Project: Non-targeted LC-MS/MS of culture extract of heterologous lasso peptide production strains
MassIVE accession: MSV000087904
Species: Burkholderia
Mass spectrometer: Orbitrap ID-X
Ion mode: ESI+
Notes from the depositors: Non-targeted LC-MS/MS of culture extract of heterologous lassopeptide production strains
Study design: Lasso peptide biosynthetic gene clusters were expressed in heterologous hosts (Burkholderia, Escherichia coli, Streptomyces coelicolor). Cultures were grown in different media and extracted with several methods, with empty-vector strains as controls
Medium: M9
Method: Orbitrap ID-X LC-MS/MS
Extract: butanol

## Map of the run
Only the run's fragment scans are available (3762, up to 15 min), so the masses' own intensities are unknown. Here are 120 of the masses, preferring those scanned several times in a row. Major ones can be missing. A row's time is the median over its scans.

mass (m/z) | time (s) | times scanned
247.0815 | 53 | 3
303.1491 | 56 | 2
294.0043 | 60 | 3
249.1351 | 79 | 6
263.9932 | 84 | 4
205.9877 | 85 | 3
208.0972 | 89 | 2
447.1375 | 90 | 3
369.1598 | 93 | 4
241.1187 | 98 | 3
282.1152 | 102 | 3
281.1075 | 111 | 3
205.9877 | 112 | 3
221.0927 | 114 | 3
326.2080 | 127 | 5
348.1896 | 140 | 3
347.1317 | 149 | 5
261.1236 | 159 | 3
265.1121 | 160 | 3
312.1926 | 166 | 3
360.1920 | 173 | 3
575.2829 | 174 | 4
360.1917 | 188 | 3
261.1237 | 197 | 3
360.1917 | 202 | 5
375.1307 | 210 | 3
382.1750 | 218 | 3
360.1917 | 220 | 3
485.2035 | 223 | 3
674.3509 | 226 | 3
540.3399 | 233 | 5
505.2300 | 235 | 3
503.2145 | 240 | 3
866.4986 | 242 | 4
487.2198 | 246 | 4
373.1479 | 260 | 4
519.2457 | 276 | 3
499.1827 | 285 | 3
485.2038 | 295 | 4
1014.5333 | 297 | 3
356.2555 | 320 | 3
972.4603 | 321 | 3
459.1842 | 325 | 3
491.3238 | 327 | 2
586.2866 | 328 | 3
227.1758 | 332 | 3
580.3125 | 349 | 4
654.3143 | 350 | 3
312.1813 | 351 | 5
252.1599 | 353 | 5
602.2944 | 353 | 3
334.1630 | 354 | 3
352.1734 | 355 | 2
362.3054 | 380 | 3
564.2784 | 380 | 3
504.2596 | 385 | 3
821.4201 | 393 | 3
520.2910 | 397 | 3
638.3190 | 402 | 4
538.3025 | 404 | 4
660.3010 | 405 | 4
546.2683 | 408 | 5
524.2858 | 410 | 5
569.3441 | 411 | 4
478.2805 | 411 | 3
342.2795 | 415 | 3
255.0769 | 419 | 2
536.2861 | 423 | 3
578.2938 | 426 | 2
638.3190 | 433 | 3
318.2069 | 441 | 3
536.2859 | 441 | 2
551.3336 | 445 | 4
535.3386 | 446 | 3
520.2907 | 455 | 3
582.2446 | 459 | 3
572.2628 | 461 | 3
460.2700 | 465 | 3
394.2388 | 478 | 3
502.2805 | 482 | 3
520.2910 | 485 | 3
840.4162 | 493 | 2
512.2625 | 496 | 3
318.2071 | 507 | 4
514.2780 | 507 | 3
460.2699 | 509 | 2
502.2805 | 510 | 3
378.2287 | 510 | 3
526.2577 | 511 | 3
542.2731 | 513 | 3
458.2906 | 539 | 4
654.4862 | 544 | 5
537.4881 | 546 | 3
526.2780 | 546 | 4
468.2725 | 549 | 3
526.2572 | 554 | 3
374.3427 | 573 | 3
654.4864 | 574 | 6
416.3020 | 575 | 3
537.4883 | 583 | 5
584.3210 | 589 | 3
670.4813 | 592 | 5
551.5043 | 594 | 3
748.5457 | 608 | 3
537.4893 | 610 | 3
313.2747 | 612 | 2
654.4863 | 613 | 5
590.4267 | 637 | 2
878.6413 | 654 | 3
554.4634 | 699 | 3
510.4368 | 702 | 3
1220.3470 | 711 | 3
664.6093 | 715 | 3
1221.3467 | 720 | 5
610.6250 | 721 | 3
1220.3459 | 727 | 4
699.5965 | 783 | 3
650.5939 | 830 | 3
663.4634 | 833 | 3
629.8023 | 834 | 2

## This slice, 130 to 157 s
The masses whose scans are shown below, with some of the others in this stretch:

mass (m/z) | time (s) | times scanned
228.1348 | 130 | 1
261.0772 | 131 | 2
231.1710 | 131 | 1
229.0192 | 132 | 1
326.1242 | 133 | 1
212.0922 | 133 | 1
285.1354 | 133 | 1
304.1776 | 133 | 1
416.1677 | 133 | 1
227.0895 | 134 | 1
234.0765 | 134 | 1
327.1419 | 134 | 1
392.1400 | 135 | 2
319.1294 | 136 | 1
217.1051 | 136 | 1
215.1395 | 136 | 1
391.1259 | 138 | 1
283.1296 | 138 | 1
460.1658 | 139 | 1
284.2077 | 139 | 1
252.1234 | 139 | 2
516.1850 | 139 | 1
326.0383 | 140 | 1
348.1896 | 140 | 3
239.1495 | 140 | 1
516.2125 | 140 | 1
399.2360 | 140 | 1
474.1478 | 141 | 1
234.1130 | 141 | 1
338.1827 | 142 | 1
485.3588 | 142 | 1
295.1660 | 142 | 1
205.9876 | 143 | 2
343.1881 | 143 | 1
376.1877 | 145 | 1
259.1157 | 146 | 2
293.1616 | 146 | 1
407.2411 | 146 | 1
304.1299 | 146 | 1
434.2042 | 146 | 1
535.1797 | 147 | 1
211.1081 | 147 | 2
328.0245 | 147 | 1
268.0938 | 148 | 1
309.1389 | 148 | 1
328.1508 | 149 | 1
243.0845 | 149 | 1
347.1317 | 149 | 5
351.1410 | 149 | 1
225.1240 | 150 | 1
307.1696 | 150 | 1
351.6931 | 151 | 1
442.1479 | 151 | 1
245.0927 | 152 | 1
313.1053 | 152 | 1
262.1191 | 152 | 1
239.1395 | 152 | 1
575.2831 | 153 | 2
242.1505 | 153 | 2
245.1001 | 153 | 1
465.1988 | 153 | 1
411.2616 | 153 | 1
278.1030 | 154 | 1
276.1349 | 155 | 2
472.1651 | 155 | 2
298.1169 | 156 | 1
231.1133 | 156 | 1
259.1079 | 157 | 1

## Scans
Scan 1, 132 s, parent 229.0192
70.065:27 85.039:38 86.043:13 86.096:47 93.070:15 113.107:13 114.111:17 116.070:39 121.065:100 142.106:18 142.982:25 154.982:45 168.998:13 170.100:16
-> Losses from the precursor: C2H4O2 to 168.998.

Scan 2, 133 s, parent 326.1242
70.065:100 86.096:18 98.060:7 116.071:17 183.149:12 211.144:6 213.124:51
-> Best ion formula, uncertain: C15H20NO7+. The call may need more than this one scan. Confidence 0.65.
Peaks: 116.071: C5H10NO2+; 98.060: C5H8NO+; 86.096: C5H12N+; 70.065: C4H8N+
Candidates for C15H19NO7 [M+H]+, with the chance of each: 0.11 O=C(O)CCCC(=O)Nc1ccccc1C(=O)OCC(O)CO (in silico); 0.89 not listed

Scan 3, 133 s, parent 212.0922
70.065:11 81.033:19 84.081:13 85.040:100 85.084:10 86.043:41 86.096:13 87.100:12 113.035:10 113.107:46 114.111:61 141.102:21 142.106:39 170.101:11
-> Composition C10H14NO4+; not identified further. This scan alone may not settle the call. Much of the strong signal is not assigned to this ion.

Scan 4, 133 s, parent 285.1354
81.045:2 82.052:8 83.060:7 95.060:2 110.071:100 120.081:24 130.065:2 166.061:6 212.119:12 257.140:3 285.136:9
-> Likely CYCLO(-HIS-PHE), O=C1NC(Cc2cnc[nH]2)C(=O)NC1Cc1ccccc1 or a close isomer (C15H16N4O2, [M+H]+). Confidence 0.71.
Peaks: 285.136: C15H17N4O2+ (precursor); 212.119: C13H14N3+ (loss of C2H3NO2); 166.061: C7H8N3O2+; 120.081: C8H10N+; 110.071: C5H8N3+; 83.060: C4H7N2+

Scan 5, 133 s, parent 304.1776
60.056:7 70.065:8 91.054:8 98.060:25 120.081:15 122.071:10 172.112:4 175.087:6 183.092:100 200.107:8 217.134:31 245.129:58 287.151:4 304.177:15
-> Likely N=C(N)NCCCC1NC(=O)C(Cc2ccccc2)NC1=O or a close isomer (C15H21N5O2, [M+H]+). Confidence 0.71.
Peaks: 304.177: C15H22N5O2+ (precursor); 287.151: C15H19N4O2+ (loss of NH3); 245.129: C14H17N2O2+ (loss of CH5N3); 217.134: C13H17N2O+ (loss of C2H5N3O); 200.107: C13H14NO+; 183.092: C12H11N2+; 175.087: C10H11N2O+; 172.112: C12H14N+; 122.071: C6H8N3+; 120.081: C8H10N+; 98.060: C5H8NO+; 91.054: C7H7+; 70.065: C4H8N+

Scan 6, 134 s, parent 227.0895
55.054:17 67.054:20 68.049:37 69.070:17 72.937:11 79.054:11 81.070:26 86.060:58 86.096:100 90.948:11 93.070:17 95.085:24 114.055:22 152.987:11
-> By mass alone: 95.085 C7H11+, 93.070 C7H9+, 86.060 C4H8NO+, 81.070 C6H9+, 79.054 C6H7+, 69.070 C5H9+, 68.049 C4H6N+, 67.054 C5H7+, 55.054 C4H7+.

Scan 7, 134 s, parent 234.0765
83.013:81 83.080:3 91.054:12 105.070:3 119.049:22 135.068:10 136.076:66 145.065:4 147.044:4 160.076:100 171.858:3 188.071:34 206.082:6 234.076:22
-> Composition C12H12NO4+; not identified further. Confidence 0.99.
Peaks: 234.076: C12H12NO4+ (precursor); 206.082: C11H12NO3+ (loss of CO); 188.071: C11H10NO2+ (loss of CH2O2); 160.076: C10H10NO+ (loss of C2H2O3); 147.044: C9H7O2+ (loss of C3H5NO2); 136.076: C8H10NO+ (loss of C4H2O3); 135.068: C8H9NO+•; 119.049: C8H7O+; 91.054: C7H7+; 83.013: C4H3O2+

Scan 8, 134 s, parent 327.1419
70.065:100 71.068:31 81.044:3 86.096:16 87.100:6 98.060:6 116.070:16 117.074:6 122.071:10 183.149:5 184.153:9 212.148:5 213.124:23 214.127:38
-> By mass alone: 122.071 C6H8N3+, 116.070 C5H10NO2+, 98.060 C5H8NO+, 86.096 C5H12N+, 70.065 C4H8N+.

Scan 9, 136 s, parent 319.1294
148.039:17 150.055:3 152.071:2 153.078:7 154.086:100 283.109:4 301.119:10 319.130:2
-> C16H19N2O5+; most likely C16H18N2O5 as [M+H]+. No structure assigned. Confidence 0.81.
Peaks: 319.130: C16H19N2O5+ (precursor); 301.119: C16H17N2O4+ (loss of H2O); 154.086: C8H12NO2+; 148.039: C8H6NO2+

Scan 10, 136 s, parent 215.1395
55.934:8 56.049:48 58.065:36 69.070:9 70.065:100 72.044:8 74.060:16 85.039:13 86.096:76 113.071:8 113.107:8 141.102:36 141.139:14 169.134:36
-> C10H19N2O3+; most likely C10H18N2O3 as [M+H]+. No structure assigned. Confidence 0.98.
Peaks: 169.134: C9H17N2O+ (loss of CH2O2); 141.139: C8H17N2+ (loss of C2H2O3); 141.102: C7H13N2O+ (loss of C3H6O2); 113.107: C6H13N2+; 113.071: C5H9N2O+; 86.096: C5H12N+; 85.039: C3H5N2O+; 74.060: C3H8NO+; 72.044: C3H6NO+; 70.065: C4H8N+; 69.070: C5H9+; 58.065: C3H8N+; 56.049: C3H6N+

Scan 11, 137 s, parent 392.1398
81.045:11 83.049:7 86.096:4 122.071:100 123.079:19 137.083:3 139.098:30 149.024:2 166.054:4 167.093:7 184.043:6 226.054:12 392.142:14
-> By mass alone: 139.098 C6H11N4+, 122.071 C6H8N3+, 83.049 C5H7O+, 81.045 C4H5N2+.

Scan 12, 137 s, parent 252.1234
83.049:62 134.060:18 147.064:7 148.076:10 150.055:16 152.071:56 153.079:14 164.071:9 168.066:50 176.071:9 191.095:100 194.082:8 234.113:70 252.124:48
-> C13H18NO4+; most likely C13H17NO4 as [M+H]+. No structure assigned. Confidence 0.85.
Peaks: 252.124: C13H18NO4+ (precursor); 234.113: C13H16NO3+ (loss of H2O); 194.082: C10H12NO3+ (loss of C3H6O); 191.095: C11H13NO2+•; 176.071: C10H10NO2+ (loss of C3H8O2); 168.066: C8H10NO3+ (loss of C5H8O); 164.071: C9H10NO2+ (loss of C4H8O2); 153.079: C8H11NO2+•; 152.071: C8H10NO2+; 150.055: C8H8NO2+; 148.076: C9H10NO+; 134.060: C8H8NO+; 83.049: C5H7O+

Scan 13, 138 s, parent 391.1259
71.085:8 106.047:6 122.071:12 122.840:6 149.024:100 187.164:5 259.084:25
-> Losses from the precursor: C5H8O4 to 259.084. By mass alone: 122.071 C6H8N3+, 71.085 C5H11+. Ranked ion formulas (unconfirmed): C17H19N4O7+ 0.48.

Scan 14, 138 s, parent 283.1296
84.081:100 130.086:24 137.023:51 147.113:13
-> Composition C13H19N2O5+; not identified further. Possibly formed in the source. Confidence 0.99.
Peaks: 147.113: C6H15N2O2+; 137.023: C7H5O3+; 130.086: C6H12NO2+; 84.081: C5H10N+

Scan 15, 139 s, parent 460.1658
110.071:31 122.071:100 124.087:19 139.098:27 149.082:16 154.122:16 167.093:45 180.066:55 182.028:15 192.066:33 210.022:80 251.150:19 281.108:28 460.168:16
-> Ranked ion formulas (unconfirmed): C21H26N5O5S+ 0.50. If right, neutral C21H25N5O5S, [M+H]+. If C21H26N5O5S+: peaks explained: 251.150 C12H19N4O2+, 210.022 C9H8NO3S+, 192.066 C10H10NO3+, 182.028 C8H8NO2S+, 180.066 C9H10NO3+, 167.093 C7H11N4O+, 154.122 C9H16NO+, 149.082 C7H9N4+, 139.098 C6H11N4+, 124.087 C6H10N3+, 122.071 C6H8N3+, 110.071 C5H8N3+.

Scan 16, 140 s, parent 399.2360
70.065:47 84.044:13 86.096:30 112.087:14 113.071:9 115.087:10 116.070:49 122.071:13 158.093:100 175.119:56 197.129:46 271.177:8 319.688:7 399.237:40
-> C17H31N6O5+; most likely C17H30N6O5 as [M+H]+. No structure assigned. Confidence 0.96.
Peaks: 399.237: C17H31N6O5+ (precursor); 271.177: C12H23N4O3+; 197.129: C10H17N2O2+; 175.119: C6H15N4O2+; 158.093: C6H12N3O2+; 122.071: C6H8N3+; 116.070: C5H10NO2+; 115.087: C5H11N2O+; 113.071: C5H9N2O+; 112.087: C5H10N3+; 86.096: C5H12N+; 84.044: C4H6NO+; 70.065: C4H8N+
Candidates for C17H30N6O5 [M+H]+, with the chance of each: 0.45 CC(C)CC(NC(=O)C1CCC(=O)N1)C(=O)NC(CCCN=C(N)N)C(=O)O; 0.12 Pyroglutamylisoleucylarginine, CCC(C)C(NC(=O)C1CCC(=O)N1)C(=O)NC(CCCN=C(N)N)C(=O)O; 0.43 not listed

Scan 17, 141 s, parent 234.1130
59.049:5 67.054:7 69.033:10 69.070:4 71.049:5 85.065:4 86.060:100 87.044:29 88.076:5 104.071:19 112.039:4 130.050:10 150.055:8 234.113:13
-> Composition C13H16NO3+; not identified further. Confidence 0.98.
Peaks: 234.113: C13H16NO3+ (precursor); 150.055: C8H8NO2+ (loss of C5H8O); 130.050: C5H8NO3+; 112.039: C5H6NO2+; 104.071: C4H10NO2+; 88.076: C4H10NO+; 87.044: C4H7O2+; 86.060: C4H8NO+; 85.065: C5H9O+; 71.049: C4H7O+; 69.070: C5H9+; 69.033: C4H5O+; 67.054: C5H7+; 59.049: C3H7O+

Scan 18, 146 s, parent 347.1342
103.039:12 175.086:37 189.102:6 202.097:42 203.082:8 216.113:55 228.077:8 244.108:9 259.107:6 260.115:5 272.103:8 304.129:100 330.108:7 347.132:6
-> Composition C16H19N4O5+; not identified further. Confidence 0.99.
Peaks: 347.132: C16H19N4O5+ (precursor); 330.108: C16H16N3O5+ (loss of NH3); 304.129: C15H18N3O4+ (loss of HNCO); 272.103: C14H14N3O3+ (loss of C2H5NO2); 259.107: C14H15N2O3+ (loss of C2H4N2O2); 244.108: C13H14N3O2+; 228.077: C12H10N3O2+; 216.113: C12H14N3O+; 203.082: C11H11N2O2+; 202.097: C11H12N3O+; 189.102: C11H13N2O+; 175.086: C10H11N2O+; 103.039: C4H7O3+

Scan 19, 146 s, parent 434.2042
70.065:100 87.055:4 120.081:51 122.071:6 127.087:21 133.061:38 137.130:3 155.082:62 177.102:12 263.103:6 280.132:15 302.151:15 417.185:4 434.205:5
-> C20H28N5O6+; most likely C20H27N5O6 as [M+H]+. No structure assigned. Confidence 0.99.
Peaks: 434.205: C20H28N5O6+ (precursor); 263.103: C13H15N2O4+; 177.102: C10H13N2O+; 155.082: C7H11N2O2+; 133.061: C4H9N2O3+; 127.087: C6H11N2O+; 122.071: C6H8N3+; 120.081: C8H10N+; 87.055: C3H7N2O+; 70.065: C4H8N+
Candidates for C20H27N5O6 [M+H]+, with the chance of each: 0.16 NC(=O)CC(NC(=O)C(Cc1ccccc1)NC(=O)CNC(=O)C1CCCN1)C(=O)O (in silico); 0.84 not listed

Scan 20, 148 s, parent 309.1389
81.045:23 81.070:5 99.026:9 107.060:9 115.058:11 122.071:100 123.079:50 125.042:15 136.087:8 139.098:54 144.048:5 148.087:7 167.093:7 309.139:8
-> By mass alone: 167.093 C7H11N4O+, 148.087 C8H10N3+, 139.098 C6H11N4+, 136.087 C7H10N3+, 122.071 C6H8N3+, 107.060 C6H7N2+, 81.045 C4H5N2+. Ranked ion formulas (unconfirmed): C14H21N4O2S+ 0.38.

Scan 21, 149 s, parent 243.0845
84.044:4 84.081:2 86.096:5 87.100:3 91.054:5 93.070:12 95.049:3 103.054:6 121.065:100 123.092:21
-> Ranked ion formulas (unconfirmed): C15H15OS+ 0.51; C9H16NaO6+ 0.13. If C15H15OS+: peaks explained: 121.065 C8H9O+, 103.054 C8H7+, 93.070 C7H9+, 91.054 C7H7+.

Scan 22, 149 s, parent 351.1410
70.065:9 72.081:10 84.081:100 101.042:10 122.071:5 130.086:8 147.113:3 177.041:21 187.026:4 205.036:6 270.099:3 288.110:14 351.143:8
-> C14H27N2O4S2+; most likely C14H26N2O4S2 as [M+H]+. No structure assigned. Confidence 0.92.
Peaks: 351.143: C14H27N2O4S2+ (precursor); 205.036: C8H13O2S2+; 177.041: C7H13OS2+; 130.086: C6H12NO2+; 101.042: C5H9S+; 84.081: C5H10N+; 72.081: C4H10N+; 70.065: C4H8N+

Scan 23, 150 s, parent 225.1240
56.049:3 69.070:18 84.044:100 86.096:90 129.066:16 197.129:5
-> Composition C11H17N2O3+; not identified further. Confidence 1.00.
Peaks: 197.129: C10H17N2O2+ (loss of CO); 129.066: C5H9N2O2+ (loss of C6H8O); 86.096: C5H12N+; 84.044: C4H6NO+; 69.070: C5H9+
Candidates, with the chance of each: 0.14 Pyroglutamylleucine, CC(C)CC(NC(=O)C1CCC(=O)N1)C(=O)O as [M+H-H2O]+; 0.13 CC(C)CC1NC(=O)C(CCC(=O)O)NC1=O as [M+H-H2O]+; 0.03 CC(C)CC1NC(=O)C2CC(=O)CN2C1=O as [M+H]+ (in silico); 0.70 not listed

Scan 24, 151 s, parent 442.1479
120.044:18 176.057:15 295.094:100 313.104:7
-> Best structure, with high confidence: folic acid, Nc1nc(=O)c2nc(CNc3ccc(C(=O)NC(CCC(=O)O)C(=O)O)cc3)cnc2[nH]1 (C19H19N7O6, [M+H]+). Confidence 0.98.
Peaks: 313.104: C14H13N6O3+; 295.094: C14H11N6O2+ (*C(=O)c1ccc(NCc2cnc3[nH]c(N)nc(=O)c3n2)cc1); 176.057: C7H6N5O+ (*Cc1cnc2[nH]c(N)nc(=O)c2n1); 120.044: C7H6NO+
Candidates for C19H19N7O6 [M+H]+, with the chance of each: 0.98 folic acid, Nc1nc(=O)c2nc(CNc3ccc(C(=O)NC(CCC(=O)O)C(=O)O)cc3)cnc2[nH]1; 0.02 not listed

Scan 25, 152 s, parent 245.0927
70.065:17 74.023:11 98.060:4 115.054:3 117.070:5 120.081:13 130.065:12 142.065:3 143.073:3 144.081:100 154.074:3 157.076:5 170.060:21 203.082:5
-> Composition C13H13N2O3+; not identified further. Confidence 0.96.
Peaks: 203.082: C11H11N2O2+ (loss of C2H2O); 170.060: C11H8NO+ (loss of C2H5NO2); 157.076: C10H9N2+ (loss of C3H4O3); 144.081: C10H10N+; 130.065: C9H8N+; 120.081: C8H10N+; 117.070: C9H9+; 98.060: C5H8NO+; 74.023: C2H4NO2+; 70.065: C4H8N+
Candidates for C13H12N2O3 [M+H]+, with the chance of each: 0.11 2-[2-(1H-indol-3-yl)-4-oxoazetidin-1-yl]acetic acid, O=C(O)CN1C(=O)CC1c1c[nH]c2ccccc12; 0.89 not listed

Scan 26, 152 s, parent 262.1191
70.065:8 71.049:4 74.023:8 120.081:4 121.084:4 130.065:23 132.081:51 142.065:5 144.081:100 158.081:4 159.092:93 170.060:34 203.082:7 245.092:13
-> C13H15N3O3, seen as [M+H]+. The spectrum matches Trp-gly, NC(Cc1c[nH]c2ccccc12)C(=O)NCC(=O)O (MSI level 2). No standard was run, so an isomer is possible.
Peaks: 245.092: C13H13N2O3+ (loss of NH3); 203.082: C11H11N2O2+ (loss of C2H5NO); 170.060: C11H8NO+ (loss of C2H8N2O2); 159.092: C10H11N2+ tryptophan immonium; 158.081: C7H12NO3+; 144.081: C10H10N+; 142.065: C10H8N+; 132.081: C9H10N+ (*Cc1c[nH]c2ccccc12); 130.065: C9H8N+ indolylmethyl (quinolinium); 74.023: C2H4NO2+

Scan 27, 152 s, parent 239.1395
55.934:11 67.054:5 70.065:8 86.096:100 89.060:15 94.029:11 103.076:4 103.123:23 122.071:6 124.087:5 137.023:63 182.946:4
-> C12H19N2O3+; most likely C12H18N2O3 as [M+H]+. No structure assigned. Confidence 0.98.
Peaks: 137.023: C7H5O3+; 103.123: C5H15N2+; 94.029: C5H4NO+; 86.096: C5H12N+; 70.065: C4H8N+; 67.054: C5H7+
Candidates for C12H18N2O3 [M+H]+, with the chance of each: 0.11 N-(5-aminopentyl)-2,4-dihydroxybenzamide, NCCCCCNC(=O)c1ccc(O)cc1O; 0.11 N-(5-aminopentyl)-2,5-dihydroxybenzamide, NCCCCCNC(=O)c1cc(O)ccc1O; 0.03 N-(5-aminopentyl)-2,3-dihydroxybenzamide, NCCCCCNC(=O)c1cccc(O)c1O (in silico); 0.75 not listed

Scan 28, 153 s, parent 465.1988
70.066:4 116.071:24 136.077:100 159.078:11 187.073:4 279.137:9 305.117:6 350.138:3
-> C21H29N4O8+; most likely C21H28N4O8 as [M+H]+. No structure assigned. Confidence 0.98.
Peaks: 279.137: C19H19O2+; 136.077: C8H10NO+; 116.071: C5H10NO2+; 70.066: C4H8N+

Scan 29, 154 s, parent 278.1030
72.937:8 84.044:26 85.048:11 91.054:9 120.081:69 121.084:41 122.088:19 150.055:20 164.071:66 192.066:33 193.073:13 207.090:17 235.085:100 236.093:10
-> C14H16NO5+; most likely C14H15NO5 as [M+H]+. No structure assigned. Confidence 0.71.
Peaks: 207.090: C11H13NO3+•; 193.073: C10H11NO3+•; 192.066: C10H10NO3+ (loss of C4H6O2); 164.071: C9H10NO2+; 150.055: C8H8NO2+; 120.081: C8H10N+; 91.054: C7H7+; 84.044: C4H6NO+

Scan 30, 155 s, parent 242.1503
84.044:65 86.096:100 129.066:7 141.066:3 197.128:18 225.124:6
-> Tentatively CC(C)CC1NC(=O)C(CCC(N)=O)NC1=O or a related isomer (C11H19N3O3, [M+H]+). Confidence 0.63.
Peaks: 225.124: C11H17N2O3+ (loss of NH3); 197.128: C10H17N2O2+ (loss of CH3NO); 129.066: C5H9N2O2+; 86.096: C5H12N+; 84.044: C4H6NO+

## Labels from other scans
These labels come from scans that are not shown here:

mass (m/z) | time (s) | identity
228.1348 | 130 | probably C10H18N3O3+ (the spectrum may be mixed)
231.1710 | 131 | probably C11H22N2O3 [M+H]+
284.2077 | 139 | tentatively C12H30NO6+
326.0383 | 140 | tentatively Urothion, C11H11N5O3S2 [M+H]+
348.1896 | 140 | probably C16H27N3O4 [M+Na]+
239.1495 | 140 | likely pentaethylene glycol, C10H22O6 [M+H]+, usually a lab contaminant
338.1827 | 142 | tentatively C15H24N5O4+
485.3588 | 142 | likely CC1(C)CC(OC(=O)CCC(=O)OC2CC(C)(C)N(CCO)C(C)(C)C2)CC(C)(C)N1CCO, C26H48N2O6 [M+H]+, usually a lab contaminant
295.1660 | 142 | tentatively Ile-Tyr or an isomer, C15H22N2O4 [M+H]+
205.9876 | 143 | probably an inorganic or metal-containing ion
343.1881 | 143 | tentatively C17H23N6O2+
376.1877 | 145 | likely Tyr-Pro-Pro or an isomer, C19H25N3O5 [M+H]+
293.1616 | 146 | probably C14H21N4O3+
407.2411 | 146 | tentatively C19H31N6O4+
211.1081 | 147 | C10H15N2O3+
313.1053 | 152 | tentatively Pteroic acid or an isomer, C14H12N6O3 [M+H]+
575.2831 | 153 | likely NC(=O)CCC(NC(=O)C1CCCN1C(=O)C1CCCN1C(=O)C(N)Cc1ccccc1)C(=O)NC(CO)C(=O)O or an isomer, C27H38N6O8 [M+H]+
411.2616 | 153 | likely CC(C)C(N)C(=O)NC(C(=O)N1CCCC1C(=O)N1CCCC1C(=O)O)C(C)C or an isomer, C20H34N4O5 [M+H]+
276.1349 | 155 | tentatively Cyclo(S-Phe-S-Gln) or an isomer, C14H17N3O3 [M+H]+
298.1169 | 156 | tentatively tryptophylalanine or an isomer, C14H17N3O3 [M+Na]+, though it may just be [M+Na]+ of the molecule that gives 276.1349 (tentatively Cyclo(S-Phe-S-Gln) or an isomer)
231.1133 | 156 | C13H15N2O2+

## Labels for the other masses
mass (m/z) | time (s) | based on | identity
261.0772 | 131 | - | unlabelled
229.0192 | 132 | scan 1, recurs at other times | unlabelled (perhaps background, or a peak's tail)
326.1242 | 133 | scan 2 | tentatively C15H20NO7+
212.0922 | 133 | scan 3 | probably C10H14NO4+ (the spectrum may be mixed)
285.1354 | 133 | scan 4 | likely CYCLO(-HIS-PHE) or an isomer, C15H16N4O2 [M+H]+
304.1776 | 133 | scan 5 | likely N=C(N)NCCCC1NC(=O)C(Cc2ccccc2)NC1=O or an isomer, C15H21N5O2 [M+H]+
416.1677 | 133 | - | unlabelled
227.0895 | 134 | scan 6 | unlabelled
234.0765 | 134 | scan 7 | C12H12NO4+
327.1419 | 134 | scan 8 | unlabelled
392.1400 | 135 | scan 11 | unlabelled
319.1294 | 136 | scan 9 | probably C16H18N2O5 [M+H]+
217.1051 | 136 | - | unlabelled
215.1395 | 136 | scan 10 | probably C10H18N2O3 [M+H]+
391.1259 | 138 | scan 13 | unlabelled
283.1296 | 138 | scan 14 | C13H19N2O5+
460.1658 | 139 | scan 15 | unlabelled
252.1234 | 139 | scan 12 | probably C13H17NO4 [M+H]+
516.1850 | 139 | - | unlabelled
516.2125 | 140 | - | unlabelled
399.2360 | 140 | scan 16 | probably C17H30N6O5 [M+H]+
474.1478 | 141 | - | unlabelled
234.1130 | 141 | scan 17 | C13H16NO3+
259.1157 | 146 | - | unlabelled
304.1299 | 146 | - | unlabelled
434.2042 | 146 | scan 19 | probably C20H27N5O6 [M+H]+
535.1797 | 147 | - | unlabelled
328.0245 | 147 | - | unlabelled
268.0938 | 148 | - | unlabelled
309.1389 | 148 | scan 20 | unlabelled
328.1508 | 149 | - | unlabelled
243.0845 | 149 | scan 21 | unlabelled
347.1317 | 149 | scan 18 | C16H19N4O5+
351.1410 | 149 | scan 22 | probably C14H26N2O4S2 [M+H]+
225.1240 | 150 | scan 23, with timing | probably [M+H-NH3]+ of the molecule that gives 242.1505 (tentatively CC(C)CC1NC(=O)C(CCC(N)=O)NC1=O or an isomer)
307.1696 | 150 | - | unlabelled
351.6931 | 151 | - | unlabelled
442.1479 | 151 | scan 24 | folic acid, C19H19N7O6 [M+H]+
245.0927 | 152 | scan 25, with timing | probably [M+H-NH3]+ of the molecule that gives 262.1191 (putatively Trp-gly)
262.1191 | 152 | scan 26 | putatively Trp-gly, C13H15N3O3 [M+H]+
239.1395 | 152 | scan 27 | probably C12H18N2O3 [M+H]+
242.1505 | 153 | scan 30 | tentatively CC(C)CC1NC(=O)C(CCC(N)=O)NC1=O or an isomer, C11H19N3O3 [M+H]+
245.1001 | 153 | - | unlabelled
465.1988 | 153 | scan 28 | probably C21H28N4O8 [M+H]+
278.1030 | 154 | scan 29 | probably C14H15NO5 [M+H]+
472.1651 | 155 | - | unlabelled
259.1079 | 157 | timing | probably [M+H-NH3]+ of the molecule that gives 276.1349 (tentatively Cyclo(S-Phe-S-Gln) or an isomer)

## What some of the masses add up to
- At 152 s, 2 masses probably come from one molecule, putatively Trp-gly (C13H15N3O3): 262.1191 [M+H]+ and 245.0927 [M+H-NH3]+.
- At 153 s, 2 masses probably come from one molecule, tentatively CC(C)CC1NC(=O)C(CCC(N)=O)NC1=O or an isomer (C11H19N3O3): 242.1505 [M+H]+ and 225.1240 [M+H-NH3]+.
- At 155 s, 2 masses probably come from one molecule, tentatively Cyclo(S-Phe-S-Gln) or an isomer (C14H17N3O3): 276.1349 [M+H]+ and 259.1079 [M+H-NH3]+.